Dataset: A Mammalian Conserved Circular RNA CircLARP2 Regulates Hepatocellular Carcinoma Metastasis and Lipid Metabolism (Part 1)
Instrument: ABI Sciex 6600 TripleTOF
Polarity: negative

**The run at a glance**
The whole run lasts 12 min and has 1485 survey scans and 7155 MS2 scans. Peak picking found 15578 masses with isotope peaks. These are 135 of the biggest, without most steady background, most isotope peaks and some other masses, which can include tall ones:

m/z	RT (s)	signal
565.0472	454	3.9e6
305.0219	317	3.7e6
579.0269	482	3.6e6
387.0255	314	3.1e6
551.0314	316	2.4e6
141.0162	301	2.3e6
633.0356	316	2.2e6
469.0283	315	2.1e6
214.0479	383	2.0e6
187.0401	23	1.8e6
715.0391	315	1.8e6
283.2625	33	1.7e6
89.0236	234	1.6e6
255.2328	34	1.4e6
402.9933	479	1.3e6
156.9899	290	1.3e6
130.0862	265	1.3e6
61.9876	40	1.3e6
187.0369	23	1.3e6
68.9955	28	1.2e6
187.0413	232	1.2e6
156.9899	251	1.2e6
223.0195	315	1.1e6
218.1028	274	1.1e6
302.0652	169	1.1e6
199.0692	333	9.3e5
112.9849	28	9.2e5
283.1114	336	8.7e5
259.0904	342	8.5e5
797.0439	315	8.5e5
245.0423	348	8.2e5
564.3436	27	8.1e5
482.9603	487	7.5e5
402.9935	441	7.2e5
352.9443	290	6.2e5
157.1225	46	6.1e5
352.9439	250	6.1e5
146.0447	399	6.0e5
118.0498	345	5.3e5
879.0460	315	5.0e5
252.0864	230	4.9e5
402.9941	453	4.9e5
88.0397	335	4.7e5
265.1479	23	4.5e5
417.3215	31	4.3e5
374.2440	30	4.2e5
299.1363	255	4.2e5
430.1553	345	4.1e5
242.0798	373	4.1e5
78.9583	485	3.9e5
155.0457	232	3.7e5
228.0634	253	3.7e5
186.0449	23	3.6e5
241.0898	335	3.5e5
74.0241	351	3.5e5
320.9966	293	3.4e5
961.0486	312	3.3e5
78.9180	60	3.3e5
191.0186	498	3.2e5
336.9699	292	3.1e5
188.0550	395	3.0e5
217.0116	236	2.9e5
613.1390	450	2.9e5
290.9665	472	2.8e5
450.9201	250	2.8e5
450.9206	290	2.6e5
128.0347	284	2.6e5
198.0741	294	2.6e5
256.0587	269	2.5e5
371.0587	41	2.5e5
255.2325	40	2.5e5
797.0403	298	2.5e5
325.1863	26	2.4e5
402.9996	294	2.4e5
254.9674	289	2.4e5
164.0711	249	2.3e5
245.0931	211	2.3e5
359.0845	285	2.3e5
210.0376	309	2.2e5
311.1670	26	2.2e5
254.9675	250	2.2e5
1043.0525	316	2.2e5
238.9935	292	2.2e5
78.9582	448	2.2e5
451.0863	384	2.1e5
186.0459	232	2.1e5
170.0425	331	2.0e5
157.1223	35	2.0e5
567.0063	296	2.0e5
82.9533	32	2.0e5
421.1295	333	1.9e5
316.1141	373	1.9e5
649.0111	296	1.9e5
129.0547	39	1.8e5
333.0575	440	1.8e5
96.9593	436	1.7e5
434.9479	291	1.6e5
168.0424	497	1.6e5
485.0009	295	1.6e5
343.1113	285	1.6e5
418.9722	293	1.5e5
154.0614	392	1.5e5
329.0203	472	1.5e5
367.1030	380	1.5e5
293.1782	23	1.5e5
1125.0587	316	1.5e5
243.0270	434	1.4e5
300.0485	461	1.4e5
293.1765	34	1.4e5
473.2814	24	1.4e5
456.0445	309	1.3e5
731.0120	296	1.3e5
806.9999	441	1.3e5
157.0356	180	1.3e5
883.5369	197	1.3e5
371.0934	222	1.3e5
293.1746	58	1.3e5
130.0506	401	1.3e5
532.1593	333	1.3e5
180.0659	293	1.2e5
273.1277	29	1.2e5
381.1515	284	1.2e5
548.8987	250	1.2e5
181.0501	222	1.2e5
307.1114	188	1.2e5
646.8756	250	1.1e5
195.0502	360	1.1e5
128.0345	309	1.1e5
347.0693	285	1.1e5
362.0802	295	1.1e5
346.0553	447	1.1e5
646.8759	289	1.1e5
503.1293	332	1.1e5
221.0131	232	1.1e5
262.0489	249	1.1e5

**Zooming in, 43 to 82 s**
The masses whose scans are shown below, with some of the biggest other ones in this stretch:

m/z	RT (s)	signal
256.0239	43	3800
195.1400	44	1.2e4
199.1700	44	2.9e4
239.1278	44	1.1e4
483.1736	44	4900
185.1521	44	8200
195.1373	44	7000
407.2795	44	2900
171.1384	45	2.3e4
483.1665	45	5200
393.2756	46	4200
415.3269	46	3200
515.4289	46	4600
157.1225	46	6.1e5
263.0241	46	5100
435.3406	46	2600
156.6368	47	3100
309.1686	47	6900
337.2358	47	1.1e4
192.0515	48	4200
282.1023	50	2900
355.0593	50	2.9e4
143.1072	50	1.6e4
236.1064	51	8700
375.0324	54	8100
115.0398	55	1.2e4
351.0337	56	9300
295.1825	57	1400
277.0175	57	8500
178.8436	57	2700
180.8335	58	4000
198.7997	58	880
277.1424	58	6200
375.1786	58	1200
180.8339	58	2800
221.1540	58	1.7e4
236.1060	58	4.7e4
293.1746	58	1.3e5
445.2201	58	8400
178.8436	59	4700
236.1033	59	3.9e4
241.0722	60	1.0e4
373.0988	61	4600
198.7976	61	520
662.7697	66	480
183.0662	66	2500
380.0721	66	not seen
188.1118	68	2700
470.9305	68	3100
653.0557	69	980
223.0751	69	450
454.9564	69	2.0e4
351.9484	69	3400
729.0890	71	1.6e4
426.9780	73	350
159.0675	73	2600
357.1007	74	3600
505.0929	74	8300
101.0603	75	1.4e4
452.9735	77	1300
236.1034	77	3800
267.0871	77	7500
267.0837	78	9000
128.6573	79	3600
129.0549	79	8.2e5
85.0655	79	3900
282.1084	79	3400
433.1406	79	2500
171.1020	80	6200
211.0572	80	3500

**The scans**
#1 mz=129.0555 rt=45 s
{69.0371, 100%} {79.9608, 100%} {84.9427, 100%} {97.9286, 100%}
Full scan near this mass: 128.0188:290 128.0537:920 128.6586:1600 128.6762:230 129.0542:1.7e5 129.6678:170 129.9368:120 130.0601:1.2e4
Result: Ion formula C6H9O3-; adduct and structure open. Some main peaks are unassigned, so the spectrum may be mixed.

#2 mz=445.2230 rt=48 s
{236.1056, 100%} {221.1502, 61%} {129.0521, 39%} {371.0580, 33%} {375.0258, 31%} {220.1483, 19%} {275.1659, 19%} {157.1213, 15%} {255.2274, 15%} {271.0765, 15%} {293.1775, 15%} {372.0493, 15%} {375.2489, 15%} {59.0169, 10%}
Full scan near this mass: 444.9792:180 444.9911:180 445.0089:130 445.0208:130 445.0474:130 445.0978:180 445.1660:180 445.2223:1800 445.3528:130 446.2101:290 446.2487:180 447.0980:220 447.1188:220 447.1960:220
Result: Ion formula probably C25H33O7-. Some main peaks are unassigned, so the spectrum may be mixed.

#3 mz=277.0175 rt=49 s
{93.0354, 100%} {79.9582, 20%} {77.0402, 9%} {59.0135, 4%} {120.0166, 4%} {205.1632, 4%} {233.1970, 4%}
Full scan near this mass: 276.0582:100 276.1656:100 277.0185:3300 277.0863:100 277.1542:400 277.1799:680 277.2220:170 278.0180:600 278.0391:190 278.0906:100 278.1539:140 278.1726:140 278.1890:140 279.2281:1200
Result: C13H9O5S-; most likely C13H10O5S as [M-H]-. No structure assigned. Estimated probability 0.75.
Peak assignments: 93.0354: C6H5O- | 77.0402: C6H5- | 59.0135: C2H3O2-
Structure candidates for C13H10O5S [M-H]-, most likely first: 2-phenoxycarbonylbenzenesulfonic acid, O=C(Oc1ccccc1)c1ccccc1S(=O)(=O)O: 0.46 | 4-phenoxycarbonylbenzenesulfonic acid, O=C(Oc1ccccc1)c1ccc(S(=O)(=O)O)cc1: 0.08 | something else: 0.46

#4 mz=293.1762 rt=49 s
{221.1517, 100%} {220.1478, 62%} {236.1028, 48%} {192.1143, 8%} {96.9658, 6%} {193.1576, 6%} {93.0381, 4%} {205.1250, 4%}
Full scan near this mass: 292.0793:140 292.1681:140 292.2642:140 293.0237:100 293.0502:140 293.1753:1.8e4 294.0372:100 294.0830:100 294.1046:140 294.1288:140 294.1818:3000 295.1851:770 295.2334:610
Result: Ion formula C17H25O4-; adduct and structure open. This scan alone may not settle the call. Some main peaks are unassigned, so the spectrum may be mixed.

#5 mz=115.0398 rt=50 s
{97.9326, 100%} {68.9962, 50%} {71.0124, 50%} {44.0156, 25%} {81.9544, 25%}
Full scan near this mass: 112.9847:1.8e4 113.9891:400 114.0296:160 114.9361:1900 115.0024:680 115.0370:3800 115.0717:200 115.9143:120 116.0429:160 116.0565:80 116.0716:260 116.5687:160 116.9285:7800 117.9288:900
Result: Ion formula probably C5H7O3-. This scan alone may not settle the call. Some main peaks are unassigned, so the spectrum may be mixed.

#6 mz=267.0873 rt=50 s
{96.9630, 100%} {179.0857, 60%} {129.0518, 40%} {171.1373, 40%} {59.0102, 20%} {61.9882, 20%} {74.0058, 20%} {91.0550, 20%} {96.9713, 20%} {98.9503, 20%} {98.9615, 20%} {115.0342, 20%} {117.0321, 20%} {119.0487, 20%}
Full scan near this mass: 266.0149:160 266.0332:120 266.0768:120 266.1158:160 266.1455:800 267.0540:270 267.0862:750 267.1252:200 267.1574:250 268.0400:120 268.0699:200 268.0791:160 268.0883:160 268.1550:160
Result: Small ions: 91.0550 C7H7-. No confident formula. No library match. The spectrum may be mixed.

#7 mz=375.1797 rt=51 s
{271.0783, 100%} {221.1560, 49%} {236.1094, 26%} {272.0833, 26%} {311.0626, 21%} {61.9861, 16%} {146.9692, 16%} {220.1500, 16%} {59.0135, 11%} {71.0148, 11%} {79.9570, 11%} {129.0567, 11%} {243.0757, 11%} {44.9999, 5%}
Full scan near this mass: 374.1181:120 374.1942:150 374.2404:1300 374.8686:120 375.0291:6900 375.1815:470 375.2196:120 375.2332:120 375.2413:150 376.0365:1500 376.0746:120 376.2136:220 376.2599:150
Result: Small ions: 71.0148 C3H3O2-, 59.0135 C2H3O2-. No confident formula. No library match. The spectrum may be mixed.

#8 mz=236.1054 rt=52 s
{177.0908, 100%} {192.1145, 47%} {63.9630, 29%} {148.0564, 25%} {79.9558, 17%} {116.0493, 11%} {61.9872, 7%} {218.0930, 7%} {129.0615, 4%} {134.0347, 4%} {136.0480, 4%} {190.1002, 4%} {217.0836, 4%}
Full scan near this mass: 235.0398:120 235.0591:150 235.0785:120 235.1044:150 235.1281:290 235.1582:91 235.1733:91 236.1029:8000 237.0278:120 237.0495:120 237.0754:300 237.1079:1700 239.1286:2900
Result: Precursor loses CO2 to 192.1145. Tentative formulas, best first: C9H19NO4P-, score 0.24. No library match.

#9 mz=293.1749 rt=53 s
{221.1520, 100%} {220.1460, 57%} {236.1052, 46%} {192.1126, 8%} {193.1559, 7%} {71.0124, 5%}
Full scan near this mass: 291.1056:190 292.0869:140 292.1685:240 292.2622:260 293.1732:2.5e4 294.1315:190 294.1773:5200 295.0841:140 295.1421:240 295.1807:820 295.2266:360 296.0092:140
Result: Ion formula C17H25O4-; adduct and structure open. This scan alone may not settle the call. Estimated probability 0.98.
Peak assignments: 236.1052: C13H16O4-• | 220.1460: C14H20O2-•

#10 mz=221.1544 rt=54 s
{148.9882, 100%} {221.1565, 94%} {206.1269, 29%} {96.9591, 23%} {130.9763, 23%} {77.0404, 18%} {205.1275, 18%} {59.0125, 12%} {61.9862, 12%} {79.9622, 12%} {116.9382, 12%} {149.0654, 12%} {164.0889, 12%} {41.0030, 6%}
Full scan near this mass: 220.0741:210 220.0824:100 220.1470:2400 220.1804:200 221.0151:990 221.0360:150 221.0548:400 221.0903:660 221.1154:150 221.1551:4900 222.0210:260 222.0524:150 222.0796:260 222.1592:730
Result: Small ions: 77.0404 C6H5-, 41.0030 C2HO-. No confident formula. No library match.

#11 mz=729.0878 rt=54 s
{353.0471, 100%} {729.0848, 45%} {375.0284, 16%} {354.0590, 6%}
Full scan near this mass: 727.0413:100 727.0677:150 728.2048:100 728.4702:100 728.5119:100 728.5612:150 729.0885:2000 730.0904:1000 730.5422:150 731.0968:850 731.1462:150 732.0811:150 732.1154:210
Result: No confident formula. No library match.

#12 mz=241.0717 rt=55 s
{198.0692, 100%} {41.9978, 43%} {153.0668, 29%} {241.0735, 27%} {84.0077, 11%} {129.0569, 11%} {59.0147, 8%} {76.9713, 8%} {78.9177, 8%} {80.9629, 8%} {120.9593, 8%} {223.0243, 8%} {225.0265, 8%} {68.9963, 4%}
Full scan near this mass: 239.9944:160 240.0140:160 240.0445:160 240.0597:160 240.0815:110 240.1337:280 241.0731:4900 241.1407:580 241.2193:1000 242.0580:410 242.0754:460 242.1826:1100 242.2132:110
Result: Ion formula C12H9N4O2-; adduct and structure open. This scan alone may not settle the call.

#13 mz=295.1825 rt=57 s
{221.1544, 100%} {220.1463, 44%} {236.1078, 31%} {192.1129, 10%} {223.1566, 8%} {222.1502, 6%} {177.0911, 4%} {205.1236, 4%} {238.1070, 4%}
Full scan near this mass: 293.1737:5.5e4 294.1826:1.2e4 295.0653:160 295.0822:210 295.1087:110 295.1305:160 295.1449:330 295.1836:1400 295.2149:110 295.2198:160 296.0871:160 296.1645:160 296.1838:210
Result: [M-H]- of C17H26O4; best candidate, uncertain: CC(C)(C)C1=CC(O)(CCC(=O)O)C=C(C(C)(C)C)C1=O. The selected precursor is its M+2 isotope peak. Estimated probability 0.64.

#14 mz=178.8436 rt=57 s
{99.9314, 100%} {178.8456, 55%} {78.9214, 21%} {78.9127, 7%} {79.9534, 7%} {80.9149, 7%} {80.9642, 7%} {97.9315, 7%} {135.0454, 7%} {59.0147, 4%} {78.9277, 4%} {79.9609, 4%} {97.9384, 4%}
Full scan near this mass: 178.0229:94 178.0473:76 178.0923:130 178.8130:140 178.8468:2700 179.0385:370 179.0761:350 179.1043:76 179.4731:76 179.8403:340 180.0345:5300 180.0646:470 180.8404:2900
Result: Reads as inorganic or metal-containing ion. This scan alone may not settle the call. Estimated probability 0.75.

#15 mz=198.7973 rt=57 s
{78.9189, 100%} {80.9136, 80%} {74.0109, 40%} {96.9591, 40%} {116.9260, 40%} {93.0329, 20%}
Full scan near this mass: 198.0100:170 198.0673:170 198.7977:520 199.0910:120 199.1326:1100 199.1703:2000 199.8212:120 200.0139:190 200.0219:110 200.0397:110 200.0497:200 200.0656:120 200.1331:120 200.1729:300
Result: Reads as inorganic or metal-containing ion. Estimated probability 0.80. The spectrum may be mixed.

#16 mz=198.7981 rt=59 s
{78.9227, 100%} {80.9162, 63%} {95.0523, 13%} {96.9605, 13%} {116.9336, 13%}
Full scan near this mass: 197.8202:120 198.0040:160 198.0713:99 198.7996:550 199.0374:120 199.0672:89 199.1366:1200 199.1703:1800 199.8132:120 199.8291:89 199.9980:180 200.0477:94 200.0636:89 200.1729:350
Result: Reads as inorganic or metal-containing ion. This scan alone may not settle the call. Estimated probability 0.78. The spectrum may be mixed.

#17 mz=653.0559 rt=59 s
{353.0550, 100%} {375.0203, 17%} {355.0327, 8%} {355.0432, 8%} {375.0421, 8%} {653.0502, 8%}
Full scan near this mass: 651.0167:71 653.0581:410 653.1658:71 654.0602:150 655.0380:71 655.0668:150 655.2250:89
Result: Tentative formulas, best first: C26H22O18P-, score 0.19. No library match.

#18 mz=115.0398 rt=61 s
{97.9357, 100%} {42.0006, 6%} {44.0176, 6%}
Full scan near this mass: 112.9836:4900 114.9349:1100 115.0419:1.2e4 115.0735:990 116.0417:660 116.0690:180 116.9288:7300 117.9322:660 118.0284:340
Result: C5H7O3-; most likely C5H8O3 as [M-H]-. No structure assigned. Some main peaks are unassigned, so the spectrum may be mixed.

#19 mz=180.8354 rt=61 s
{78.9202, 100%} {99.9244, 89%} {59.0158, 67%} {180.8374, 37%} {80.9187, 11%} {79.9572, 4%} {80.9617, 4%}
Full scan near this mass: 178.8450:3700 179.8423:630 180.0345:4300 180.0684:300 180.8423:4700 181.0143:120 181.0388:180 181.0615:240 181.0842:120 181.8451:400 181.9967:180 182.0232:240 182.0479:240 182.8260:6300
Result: Reads as inorganic or metal-containing ion. Estimated probability 0.80.

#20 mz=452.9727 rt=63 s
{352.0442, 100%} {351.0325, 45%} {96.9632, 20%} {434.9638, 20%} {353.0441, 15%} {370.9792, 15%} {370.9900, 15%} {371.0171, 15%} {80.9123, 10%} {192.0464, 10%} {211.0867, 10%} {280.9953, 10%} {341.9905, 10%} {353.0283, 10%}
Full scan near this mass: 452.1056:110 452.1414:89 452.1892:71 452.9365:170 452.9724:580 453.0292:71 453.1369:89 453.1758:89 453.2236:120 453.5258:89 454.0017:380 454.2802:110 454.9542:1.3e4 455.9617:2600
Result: No confident formula. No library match. The spectrum may be mixed.

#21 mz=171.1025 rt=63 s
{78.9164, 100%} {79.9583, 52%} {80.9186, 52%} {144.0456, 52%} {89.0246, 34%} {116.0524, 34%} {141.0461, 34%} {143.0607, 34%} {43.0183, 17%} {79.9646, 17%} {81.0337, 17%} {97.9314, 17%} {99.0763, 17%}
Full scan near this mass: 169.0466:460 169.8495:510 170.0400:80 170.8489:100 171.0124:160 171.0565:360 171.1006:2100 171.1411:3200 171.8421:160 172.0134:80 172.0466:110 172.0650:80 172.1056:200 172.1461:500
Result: Ion formula C9H15O3-; adduct and structure open. Some main peaks are unassigned, so the spectrum may be mixed. The spectrum may be mixed.

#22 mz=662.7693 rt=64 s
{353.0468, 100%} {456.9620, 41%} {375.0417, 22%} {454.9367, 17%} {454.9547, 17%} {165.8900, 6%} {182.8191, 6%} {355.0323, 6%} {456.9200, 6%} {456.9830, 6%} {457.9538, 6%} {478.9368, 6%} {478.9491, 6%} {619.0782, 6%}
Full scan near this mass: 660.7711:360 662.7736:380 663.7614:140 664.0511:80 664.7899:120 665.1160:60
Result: Reads as inorganic or metal-containing ion. Estimated probability 0.65.

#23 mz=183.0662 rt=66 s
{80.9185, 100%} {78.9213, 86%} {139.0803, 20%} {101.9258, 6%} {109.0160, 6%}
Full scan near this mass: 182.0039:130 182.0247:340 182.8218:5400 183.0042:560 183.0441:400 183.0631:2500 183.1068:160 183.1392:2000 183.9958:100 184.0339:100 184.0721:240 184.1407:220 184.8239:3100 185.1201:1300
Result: Ion formula probably C9H11O4-. This spectrum alone may not be enough to confirm it. Some main peaks are unassigned, so the spectrum may be mixed.

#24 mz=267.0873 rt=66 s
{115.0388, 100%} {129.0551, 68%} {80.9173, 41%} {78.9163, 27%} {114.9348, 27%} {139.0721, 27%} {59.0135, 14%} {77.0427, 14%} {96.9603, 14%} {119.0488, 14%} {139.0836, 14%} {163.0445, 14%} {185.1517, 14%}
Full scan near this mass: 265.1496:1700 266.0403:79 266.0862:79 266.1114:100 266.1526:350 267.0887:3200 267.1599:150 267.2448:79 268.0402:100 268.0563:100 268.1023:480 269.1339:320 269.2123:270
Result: Ion formula probably C13H15O6-.

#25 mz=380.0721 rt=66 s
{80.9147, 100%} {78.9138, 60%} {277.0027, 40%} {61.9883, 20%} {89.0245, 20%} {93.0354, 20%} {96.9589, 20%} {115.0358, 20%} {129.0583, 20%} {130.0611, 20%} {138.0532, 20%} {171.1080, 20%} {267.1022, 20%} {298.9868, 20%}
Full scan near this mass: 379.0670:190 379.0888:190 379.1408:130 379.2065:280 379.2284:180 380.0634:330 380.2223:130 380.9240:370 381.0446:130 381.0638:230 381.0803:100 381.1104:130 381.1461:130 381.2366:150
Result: Small ions: 93.0354 C6H5O-, 89.0245 C3H5O3-. No confident formula. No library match.

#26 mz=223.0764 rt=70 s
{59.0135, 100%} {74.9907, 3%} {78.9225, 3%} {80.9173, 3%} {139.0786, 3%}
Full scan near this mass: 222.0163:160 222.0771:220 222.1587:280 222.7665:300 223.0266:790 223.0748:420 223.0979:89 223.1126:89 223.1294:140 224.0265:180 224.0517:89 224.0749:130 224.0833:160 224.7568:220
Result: Ion formula probably C15H11O2-. Estimated probability 0.58. The spectrum may be mixed.
Peak assignments: 59.0135: C2H3O2-

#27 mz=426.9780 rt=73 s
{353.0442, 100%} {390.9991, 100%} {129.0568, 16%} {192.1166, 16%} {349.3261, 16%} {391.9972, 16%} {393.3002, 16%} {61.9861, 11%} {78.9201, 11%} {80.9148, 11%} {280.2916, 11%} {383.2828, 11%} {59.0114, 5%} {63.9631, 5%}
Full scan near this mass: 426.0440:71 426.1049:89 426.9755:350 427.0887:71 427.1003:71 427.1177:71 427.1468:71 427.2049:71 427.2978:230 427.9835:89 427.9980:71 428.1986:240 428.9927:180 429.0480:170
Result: Precursor loses HCl to 390.9991. No confident formula. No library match. The spectrum may be mixed.

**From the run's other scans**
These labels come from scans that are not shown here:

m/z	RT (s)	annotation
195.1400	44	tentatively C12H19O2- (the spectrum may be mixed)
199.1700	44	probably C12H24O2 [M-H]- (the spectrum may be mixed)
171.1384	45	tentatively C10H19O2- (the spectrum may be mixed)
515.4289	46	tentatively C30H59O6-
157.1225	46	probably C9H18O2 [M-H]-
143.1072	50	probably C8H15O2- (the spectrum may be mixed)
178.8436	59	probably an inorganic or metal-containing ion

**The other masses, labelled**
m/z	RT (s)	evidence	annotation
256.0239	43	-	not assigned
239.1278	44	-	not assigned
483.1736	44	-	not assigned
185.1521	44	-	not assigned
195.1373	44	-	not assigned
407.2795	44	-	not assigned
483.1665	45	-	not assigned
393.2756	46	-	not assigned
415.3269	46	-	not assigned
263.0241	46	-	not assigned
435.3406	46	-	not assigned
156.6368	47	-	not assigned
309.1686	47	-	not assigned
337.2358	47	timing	probably [2M+Na-2H]- of the molecule that gives 157.1225 (C9H18O2)
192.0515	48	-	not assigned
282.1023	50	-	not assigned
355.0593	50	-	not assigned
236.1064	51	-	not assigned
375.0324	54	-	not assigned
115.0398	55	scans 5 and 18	probably C5H8O3 [M-H]- (the spectrum may be mixed)
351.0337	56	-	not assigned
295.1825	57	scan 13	perhaps an isotope peak of C17H25O4-
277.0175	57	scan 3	probably C13H10O5S [M-H]-
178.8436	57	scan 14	probably an inorganic or metal-containing ion
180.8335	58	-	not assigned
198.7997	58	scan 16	probably an inorganic or metal-containing ion
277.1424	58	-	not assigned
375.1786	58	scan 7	not assigned
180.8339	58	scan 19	probably an inorganic or metal-containing ion
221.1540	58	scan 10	not assigned
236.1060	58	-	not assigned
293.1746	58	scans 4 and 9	probably C17H25O4- (the spectrum may be mixed)
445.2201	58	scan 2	tentatively C25H33O7- (the spectrum may be mixed)
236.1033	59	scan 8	not assigned
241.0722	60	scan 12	probably C12H9N4O2-
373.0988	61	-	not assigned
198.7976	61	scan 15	probably an inorganic or metal-containing ion
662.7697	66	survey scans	probably an isotope peak of 660.7692
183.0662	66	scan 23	tentatively C9H11O4- (the spectrum may be mixed)
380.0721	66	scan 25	not assigned
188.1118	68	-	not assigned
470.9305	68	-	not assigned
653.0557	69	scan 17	not assigned
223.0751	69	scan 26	tentatively C15H11O2- (the spectrum may be mixed)
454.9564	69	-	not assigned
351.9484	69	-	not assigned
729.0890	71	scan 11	not assigned
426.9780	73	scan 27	not assigned
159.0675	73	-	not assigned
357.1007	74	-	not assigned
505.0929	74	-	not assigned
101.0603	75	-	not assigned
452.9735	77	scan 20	not assigned
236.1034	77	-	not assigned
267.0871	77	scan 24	tentatively C13H15O6-
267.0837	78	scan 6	not assigned
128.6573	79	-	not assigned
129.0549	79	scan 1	probably C6H9O3- (the spectrum may be mixed)
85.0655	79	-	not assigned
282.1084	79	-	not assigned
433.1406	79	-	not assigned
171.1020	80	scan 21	probably C9H15O3- (the spectrum may be mixed)
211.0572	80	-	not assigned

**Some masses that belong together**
- At 46 s, 2 masses probably come from one molecule, C9H18O2: 157.1225 [M-H]- and 337.2358 [2M+Na-2H]-.